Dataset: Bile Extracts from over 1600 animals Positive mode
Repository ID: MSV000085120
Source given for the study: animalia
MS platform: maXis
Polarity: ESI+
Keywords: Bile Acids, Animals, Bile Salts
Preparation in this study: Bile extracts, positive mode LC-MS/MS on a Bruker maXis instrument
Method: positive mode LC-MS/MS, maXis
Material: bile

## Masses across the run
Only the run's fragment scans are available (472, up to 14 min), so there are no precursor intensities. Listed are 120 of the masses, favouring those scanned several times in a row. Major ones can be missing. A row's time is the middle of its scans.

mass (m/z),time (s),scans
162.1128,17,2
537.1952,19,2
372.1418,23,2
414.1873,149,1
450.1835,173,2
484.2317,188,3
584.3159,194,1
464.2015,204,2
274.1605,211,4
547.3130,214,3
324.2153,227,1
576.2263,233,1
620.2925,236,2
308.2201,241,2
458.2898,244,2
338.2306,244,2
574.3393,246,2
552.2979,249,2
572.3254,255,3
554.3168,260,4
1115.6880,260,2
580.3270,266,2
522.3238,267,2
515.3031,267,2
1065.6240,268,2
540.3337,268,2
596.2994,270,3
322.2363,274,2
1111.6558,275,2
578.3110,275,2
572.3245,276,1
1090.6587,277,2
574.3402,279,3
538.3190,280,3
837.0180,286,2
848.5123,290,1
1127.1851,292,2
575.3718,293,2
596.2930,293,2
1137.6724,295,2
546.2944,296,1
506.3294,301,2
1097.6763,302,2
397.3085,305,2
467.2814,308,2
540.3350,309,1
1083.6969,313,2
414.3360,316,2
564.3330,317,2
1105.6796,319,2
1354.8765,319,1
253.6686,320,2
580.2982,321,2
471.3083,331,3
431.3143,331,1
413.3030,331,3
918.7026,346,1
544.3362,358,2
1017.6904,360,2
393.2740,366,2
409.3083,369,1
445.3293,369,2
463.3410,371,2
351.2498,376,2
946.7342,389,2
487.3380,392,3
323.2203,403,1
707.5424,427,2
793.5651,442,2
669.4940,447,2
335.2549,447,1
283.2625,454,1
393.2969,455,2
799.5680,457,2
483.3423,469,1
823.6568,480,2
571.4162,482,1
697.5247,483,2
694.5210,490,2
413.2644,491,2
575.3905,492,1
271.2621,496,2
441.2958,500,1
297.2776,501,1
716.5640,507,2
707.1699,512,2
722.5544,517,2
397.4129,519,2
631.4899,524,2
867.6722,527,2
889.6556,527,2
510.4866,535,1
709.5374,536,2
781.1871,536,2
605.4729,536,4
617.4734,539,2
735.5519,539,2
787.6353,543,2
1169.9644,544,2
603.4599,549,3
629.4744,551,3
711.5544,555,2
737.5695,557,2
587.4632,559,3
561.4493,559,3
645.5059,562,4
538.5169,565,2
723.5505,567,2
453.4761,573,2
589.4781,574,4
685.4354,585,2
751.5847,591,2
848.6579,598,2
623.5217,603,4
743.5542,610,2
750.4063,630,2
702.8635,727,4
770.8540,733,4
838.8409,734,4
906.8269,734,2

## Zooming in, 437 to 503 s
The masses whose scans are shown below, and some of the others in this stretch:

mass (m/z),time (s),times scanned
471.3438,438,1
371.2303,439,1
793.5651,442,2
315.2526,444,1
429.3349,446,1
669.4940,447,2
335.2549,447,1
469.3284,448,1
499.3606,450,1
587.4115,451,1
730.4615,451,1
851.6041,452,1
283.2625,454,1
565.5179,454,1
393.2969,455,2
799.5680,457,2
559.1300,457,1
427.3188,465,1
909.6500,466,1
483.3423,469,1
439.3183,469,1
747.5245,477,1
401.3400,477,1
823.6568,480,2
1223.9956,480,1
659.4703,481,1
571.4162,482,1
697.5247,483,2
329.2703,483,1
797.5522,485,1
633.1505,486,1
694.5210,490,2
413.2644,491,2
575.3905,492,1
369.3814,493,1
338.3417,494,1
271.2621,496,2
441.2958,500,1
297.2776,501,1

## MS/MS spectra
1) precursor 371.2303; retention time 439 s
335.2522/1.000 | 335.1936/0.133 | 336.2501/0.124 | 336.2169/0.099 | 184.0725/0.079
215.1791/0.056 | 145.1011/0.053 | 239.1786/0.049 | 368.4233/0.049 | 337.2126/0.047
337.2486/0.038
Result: Neutral losses: HCl to 335.2522. Low-mass fragments fit 145.1011 C11H13+.

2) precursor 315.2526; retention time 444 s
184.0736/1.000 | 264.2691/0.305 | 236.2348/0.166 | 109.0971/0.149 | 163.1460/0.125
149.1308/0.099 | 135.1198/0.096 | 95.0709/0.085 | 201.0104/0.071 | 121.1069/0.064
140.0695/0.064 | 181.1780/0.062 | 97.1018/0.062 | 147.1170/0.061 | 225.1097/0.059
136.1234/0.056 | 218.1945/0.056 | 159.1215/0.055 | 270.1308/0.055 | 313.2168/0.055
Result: Low-mass fragments fit 97.1018 C7H13+.

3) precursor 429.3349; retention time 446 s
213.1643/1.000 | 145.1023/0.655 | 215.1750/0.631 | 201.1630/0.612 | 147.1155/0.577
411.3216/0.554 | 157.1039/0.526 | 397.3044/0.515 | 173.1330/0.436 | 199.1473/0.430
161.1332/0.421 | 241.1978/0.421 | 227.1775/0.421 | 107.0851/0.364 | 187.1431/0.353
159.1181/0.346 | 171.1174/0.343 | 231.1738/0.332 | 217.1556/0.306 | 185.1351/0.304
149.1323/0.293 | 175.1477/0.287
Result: Ion formula C28H45O3+; adduct and structure open. Estimated probability 0.99.
Peaks: 411.3216 C28H43O2+ (loss of H2O) | 231.1738 C16H23O+ | 227.1775 C17H23+ | 213.1643 C16H21+ | 201.1630 C15H21+ | 199.1473 C15H19+ | 175.1477 C13H19+ | 173.1330 C13H17+ | 171.1174 C13H15+ | 161.1332 C12H17+ | 159.1181 C12H15+ | 149.1323 C11H17+ | 147.1155 C11H15+ | 145.1023 C11H13+ | 107.0851 C8H11+

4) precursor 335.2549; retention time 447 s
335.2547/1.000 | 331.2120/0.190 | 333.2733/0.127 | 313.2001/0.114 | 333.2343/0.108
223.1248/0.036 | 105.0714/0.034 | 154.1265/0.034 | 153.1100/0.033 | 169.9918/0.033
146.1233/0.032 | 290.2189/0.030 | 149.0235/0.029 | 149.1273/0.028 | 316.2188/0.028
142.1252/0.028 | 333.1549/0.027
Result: Ion formula C19H36NaO3+; adduct and structure open. This ion alone may not settle the call.

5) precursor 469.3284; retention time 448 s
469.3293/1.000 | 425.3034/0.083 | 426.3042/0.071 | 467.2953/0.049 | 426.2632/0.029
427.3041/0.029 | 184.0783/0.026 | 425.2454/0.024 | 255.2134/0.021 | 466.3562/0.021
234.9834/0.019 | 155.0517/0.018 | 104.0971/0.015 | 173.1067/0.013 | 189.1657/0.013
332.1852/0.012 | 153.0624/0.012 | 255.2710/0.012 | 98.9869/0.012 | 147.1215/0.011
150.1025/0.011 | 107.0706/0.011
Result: Tentative composition C30H45O4+. This scan alone may not settle the call.

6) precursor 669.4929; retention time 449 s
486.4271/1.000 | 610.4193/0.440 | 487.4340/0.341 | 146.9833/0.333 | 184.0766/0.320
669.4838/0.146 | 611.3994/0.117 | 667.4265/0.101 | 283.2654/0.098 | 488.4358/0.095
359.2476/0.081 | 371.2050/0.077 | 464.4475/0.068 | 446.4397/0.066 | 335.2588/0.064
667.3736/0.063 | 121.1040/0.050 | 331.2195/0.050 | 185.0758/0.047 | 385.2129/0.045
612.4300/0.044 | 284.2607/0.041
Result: C35H71N2NaO6P+; most likely C35H71N2O6P as [M+Na]+. No structure assigned. Estimated probability 0.91.
Peaks: 612.4300 C32H64NNaO6P+ (loss of C3H7N) | 610.4193 C32H62NNaO6P+ (loss of C3H9N) | 385.2129 C18H35NaO5P+ | 371.2050 C16H33N2NaO4P+ | 284.2607 C17H34NO2+ | 283.2654 C18H35O2+ | 146.9833 C4H4O4P+

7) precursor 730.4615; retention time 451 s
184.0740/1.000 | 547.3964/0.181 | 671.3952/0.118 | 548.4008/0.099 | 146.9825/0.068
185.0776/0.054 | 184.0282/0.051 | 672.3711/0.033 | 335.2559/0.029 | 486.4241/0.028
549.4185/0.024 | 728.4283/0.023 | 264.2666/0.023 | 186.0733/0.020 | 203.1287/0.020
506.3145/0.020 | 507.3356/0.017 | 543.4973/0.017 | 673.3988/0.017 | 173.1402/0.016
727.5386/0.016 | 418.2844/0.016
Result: A weak lead: PC 30:4;O2, C38H68NO10P, [M+H]+. Estimated probability 0.64.
Peaks: 671.3952 C35H60O10P+ (loss of C3H9N) | 547.3964 C33H55O6+ | 146.9825 C4H4O4P+

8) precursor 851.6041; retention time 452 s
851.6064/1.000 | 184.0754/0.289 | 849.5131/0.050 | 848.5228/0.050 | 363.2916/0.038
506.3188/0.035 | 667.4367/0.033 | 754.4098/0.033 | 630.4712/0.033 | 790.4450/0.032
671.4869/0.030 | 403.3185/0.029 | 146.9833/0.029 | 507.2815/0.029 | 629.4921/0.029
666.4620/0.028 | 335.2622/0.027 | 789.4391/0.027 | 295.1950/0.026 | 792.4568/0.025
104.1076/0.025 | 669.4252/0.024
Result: Probably PC 40:6;O, C48H84NO9P, as [M+H]+. The selected precursor is its M+1 isotope peak. Estimated probability 0.74.

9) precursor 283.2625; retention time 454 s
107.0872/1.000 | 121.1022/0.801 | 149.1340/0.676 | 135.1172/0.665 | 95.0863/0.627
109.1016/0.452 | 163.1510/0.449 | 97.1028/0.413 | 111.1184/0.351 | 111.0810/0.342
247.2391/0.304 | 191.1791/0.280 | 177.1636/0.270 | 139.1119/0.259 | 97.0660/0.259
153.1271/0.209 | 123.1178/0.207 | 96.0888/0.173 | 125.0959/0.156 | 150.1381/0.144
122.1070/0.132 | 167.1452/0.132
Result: Ion formula C18H35O2+; adduct and structure open. This scan alone may not settle the call. Much of the strong signal is not assigned to this ion.

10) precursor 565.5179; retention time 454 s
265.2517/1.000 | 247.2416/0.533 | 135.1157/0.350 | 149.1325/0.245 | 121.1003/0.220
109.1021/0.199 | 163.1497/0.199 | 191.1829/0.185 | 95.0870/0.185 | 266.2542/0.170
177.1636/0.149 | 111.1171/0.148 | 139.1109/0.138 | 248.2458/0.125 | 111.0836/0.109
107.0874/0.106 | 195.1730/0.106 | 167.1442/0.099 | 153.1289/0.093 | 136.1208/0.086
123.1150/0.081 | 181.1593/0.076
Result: Ion formula C36H69O4+; adduct and structure open. Estimated probability 1.00. Likely class: Fatty Acyls.
Peaks: 265.2517 C18H33O+ | 247.2416 C18H31+ | 195.1730 C13H23O+ | 181.1593 C12H21O+ | 177.1636 C13H21+ | 167.1442 C11H19O+ | 149.1325 C11H17+ | 139.1109 C9H15O+ | 135.1157 C10H15+ | 121.1003 C9H13+ | 111.1171 C8H15+ | 109.1021 C8H13+

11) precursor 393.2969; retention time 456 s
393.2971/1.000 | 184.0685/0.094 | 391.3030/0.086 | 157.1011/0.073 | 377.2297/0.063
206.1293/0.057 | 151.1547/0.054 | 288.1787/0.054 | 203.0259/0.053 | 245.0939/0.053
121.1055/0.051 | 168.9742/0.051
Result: Ion formula C24H41O4+; adduct and structure open. This scan alone may not settle the call.

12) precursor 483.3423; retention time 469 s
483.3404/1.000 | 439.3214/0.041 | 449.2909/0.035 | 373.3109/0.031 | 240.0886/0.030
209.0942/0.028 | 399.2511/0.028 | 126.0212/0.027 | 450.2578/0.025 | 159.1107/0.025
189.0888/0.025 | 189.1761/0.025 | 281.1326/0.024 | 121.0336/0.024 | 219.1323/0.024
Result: Tentative composition C26H47N2O6+. This ion alone may not settle the call.

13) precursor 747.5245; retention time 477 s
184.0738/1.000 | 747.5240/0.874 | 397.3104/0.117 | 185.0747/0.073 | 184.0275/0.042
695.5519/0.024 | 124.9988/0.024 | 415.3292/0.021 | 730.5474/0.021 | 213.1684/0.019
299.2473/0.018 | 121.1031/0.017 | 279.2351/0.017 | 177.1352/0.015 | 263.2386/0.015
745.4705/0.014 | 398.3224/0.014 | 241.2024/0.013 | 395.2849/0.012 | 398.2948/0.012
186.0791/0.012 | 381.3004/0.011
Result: Tentative composition C39H76N2O9P+.

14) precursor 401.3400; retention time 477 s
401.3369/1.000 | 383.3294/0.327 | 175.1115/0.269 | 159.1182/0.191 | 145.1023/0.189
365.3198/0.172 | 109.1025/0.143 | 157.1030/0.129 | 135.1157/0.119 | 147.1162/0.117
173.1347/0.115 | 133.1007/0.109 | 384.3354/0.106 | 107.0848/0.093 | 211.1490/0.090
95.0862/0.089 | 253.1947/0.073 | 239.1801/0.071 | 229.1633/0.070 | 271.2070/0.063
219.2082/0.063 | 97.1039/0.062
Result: C27H45O2+; most likely C27H44O2 as [M+H]+. No structure assigned. Estimated probability 0.85. Likely class: Steroids and steroid derivatives.
Peaks: 401.3369 C27H45O2+ (precursor) | 383.3294 C27H43O+ (loss of H2O) | 365.3198 C27H41+ (loss of 2 H2O) | 271.2070 C19H27O+ | 211.1490 C16H19+ | 175.1115 C12H15O+ | 147.1162 C11H15+ | 145.1023 C11H13+ | 135.1157 C10H15+ | 133.1007 C10H13+ | 109.1025 C8H13+ | 107.0848 C8H11+ | 95.0862 C7H11+
Possible structures for C27H44O2 [M+H]+ (probability): 44% 7-Oxocholesterol, CC(C)CCCC(C)C1CCC2C3C(=O)C=C4CC(O)CCC4(C)C3CCC12C | 12% CC(C)CCCC(C)C1CCC2C3C(=O)C4OC45CCCCC5(C)C3CCC12C | 6% CC(C)CCCC(C)C1CCC2C3C(C=O)=C4CC(O)CCC4(C)C3CCC12C | 5% CC(C)CCCC(C)C1CCC2C3CC=C4CC(O)CCC4(C)C3C(=O)CC12C | 33% not listed

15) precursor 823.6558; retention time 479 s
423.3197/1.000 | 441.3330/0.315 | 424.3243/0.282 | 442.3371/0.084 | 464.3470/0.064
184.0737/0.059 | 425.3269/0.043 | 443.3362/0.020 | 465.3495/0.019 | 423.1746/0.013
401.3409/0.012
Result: Comes out with scan 14, and together they fit one molecule, C27H44O2, as [M+H]+ there and [2M+Na]+ here. So this ion is probably C54H88NaO4+.
Peaks: 423.3197 C27H44NaO2+

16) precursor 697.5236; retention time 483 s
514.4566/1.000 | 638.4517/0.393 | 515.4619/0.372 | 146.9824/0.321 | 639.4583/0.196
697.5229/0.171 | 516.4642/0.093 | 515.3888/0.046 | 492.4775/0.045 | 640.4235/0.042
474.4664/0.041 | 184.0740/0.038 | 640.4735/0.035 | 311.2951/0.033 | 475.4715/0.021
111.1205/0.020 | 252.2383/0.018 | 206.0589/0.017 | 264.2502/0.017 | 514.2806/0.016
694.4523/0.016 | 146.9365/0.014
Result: C37H75N2NaO6P+; most likely C37H75N2O6P as [M+Na]+. No structure assigned. Estimated probability 0.97. Likely class: Sphingolipids.
Peaks: 697.5229 C37H75N2NaO6P+ (precursor) | 638.4517 C34H66NNaO6P+ (loss of C3H9N) | 515.3888 C29H56O5P+

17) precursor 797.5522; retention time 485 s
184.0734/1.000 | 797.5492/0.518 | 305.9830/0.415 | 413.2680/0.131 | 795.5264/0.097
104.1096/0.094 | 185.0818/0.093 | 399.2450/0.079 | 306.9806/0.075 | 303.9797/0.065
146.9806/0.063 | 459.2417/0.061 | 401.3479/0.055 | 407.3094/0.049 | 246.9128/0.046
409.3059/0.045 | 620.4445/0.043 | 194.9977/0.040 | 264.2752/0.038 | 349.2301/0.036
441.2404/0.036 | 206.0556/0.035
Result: A weak lead: PC 36:5;O, C44H78NO9P, [M+H]+. The selected precursor is its M+1 isotope peak. Estimated probability 0.69.

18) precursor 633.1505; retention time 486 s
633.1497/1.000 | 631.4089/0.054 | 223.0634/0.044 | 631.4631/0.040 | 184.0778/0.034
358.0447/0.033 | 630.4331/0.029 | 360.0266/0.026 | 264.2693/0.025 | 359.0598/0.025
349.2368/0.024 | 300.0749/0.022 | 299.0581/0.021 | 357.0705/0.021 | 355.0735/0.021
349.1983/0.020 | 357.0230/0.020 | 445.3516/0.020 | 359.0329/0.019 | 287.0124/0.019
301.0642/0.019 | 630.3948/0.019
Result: Reads as siloxane background ion. This scan alone may not settle the call. Estimated probability 0.93.

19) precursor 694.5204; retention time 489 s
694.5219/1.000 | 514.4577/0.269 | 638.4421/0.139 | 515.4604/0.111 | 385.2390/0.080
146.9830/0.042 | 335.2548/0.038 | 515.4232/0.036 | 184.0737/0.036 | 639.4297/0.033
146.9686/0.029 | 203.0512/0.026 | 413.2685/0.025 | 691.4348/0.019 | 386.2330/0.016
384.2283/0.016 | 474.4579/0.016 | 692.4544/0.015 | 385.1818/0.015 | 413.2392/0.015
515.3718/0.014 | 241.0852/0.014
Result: C38H73NNaO8+; most likely C38H73NO8 as [M+Na]+. No structure assigned. This scan alone may not settle the call. Estimated probability 0.89.
Peaks: 694.5219 C38H73NNaO8+ (precursor) | 514.4577 C32H61NNaO2+ | 385.1818 C17H30NaO8+ | 203.0512 C6H12NaO6+

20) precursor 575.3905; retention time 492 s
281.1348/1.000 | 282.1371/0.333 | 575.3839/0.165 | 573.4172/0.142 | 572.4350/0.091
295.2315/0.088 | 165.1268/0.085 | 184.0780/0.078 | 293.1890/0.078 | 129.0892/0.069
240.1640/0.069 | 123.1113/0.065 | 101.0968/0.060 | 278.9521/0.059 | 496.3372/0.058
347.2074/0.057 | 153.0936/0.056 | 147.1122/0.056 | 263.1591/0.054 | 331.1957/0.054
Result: Tentative composition C32H56NaO7+. This ion alone may not settle the call. Estimated probability 0.63.
Peaks: 347.2074 C17H31O7+ | 263.1591 C14H24NaO3+ | 165.1268 C11H17O+ | 129.0892 C7H13O2+ | 101.0968 C6H13O+

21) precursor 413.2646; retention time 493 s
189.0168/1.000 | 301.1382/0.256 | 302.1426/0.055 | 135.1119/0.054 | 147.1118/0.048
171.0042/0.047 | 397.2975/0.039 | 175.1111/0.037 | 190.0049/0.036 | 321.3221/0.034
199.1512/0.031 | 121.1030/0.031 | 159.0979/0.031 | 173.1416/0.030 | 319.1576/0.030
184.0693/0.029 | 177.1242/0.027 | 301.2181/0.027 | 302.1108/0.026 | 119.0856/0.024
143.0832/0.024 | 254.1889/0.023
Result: Ion formula C24H38NaO4+; adduct and structure open.

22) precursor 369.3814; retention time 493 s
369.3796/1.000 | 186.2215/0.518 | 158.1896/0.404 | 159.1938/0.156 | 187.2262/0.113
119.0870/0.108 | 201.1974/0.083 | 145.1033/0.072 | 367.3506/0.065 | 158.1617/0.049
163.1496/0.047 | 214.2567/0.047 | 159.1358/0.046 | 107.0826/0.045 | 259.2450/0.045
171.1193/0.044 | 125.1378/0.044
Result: Tentatively 1-decyl-3-dodecylurea, CCCCCCCCCCCCNC(=O)NCCCCCCCCCC or a related isomer (C23H48N2O, [M+H]+). This scan alone may not settle the call. Estimated probability 0.59.
Peaks: 369.3796 C23H49N2O+ (precursor) | 201.1974 C11H25N2O+ | 186.2215 C12H28N+ | 158.1896 C10H24N+

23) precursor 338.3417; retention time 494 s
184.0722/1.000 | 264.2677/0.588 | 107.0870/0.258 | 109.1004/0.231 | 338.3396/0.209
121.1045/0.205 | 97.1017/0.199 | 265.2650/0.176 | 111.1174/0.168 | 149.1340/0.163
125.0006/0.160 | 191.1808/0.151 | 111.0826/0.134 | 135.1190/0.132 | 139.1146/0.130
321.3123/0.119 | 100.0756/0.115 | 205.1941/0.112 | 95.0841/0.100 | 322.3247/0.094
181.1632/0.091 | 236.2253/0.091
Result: Low-mass fragments fit 111.1174 C8H15+, 97.1017 C7H13+.

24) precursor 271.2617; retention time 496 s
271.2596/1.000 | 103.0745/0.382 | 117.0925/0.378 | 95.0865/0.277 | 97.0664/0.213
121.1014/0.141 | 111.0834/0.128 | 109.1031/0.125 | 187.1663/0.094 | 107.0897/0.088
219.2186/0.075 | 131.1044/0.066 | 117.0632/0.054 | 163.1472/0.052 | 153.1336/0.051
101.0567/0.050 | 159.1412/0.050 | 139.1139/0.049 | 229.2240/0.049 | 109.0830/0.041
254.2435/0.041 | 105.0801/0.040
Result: Unassigned.

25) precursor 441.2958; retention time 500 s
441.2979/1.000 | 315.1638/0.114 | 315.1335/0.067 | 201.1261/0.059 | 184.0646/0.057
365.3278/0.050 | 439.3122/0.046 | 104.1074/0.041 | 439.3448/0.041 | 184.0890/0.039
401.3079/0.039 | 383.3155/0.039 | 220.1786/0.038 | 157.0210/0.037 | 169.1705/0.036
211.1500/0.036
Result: Ion formula C26H42NaO4+; adduct and structure open. This scan alone may not settle the call.

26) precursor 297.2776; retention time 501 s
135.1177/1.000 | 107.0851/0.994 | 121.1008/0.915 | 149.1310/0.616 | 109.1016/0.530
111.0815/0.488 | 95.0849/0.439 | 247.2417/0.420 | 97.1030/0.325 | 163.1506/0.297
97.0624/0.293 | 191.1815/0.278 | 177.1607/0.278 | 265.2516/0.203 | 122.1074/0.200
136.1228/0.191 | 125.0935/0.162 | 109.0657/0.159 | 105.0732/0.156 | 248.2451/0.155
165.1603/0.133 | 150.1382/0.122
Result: A weak lead: FA 18:1 methyl ester, C19H36O2, [M+H]+. Estimated probability 0.55.
Peaks: 265.2516 C18H33O+ (loss of CH4O) | 247.2417 C18H31+ | 149.1310 C11H17+ | 135.1177 C10H15+ | 121.1008 C9H13+ | 111.0815 C7H11O+ | 109.1016 C8H13+ | 109.0657 C7H9O+ | 107.0851 C8H11+ | 95.0849 C7H11+

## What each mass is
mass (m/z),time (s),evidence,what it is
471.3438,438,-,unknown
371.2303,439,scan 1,unknown
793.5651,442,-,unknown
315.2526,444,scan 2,unknown
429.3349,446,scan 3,C28H45O3+
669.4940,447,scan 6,probably C35H71N2O6P [M+Na]+
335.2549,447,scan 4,probably C19H36NaO3+
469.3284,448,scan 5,tentatively C30H45O4+
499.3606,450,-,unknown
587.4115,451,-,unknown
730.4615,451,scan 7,"tentatively PC 30:4;O2, C38H68NO10P [M+H]+"
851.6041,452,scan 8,perhaps an isotope peak of C48H85NO9P+
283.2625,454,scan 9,probably C18H35O2+ (the spectrum may be mixed)
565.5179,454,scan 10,C36H69O4+
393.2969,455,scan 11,probably C24H41O4+
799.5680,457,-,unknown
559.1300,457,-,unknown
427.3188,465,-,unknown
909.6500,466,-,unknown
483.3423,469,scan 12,tentatively C26H47N2O6+
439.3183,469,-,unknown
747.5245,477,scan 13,tentatively C39H76N2O9P+
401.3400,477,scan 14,probably C27H44O2 [M+H]+
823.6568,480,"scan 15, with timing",probably [2M+Na]+ of the molecule that gives 401.3400 (C27H44O2)
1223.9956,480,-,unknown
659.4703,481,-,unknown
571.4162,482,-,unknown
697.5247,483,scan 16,probably C37H75N2O6P [M+Na]+
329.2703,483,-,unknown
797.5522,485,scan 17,perhaps an isotope peak of C44H79NO9P+
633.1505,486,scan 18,probably a siloxane background ion
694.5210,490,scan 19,probably C38H73NO8 [M+Na]+
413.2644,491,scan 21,probably C24H38NaO4+
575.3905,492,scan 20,tentatively C32H56NaO7+
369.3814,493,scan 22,"tentatively 1-decyl-3-dodecylurea or an isomer, C23H48N2O [M+H]+, usually a lab contaminant"
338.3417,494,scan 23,unknown
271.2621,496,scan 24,unknown
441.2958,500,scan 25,probably C26H42NaO4+
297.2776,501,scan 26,"tentatively FA 18:1 methyl ester, C19H36O2 [M+H]+"

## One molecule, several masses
- At 477 s, 2 masses probably come from one molecule, C27H44O2: 401.3400 [M+H]+ and 823.6568 [2M+Na]+.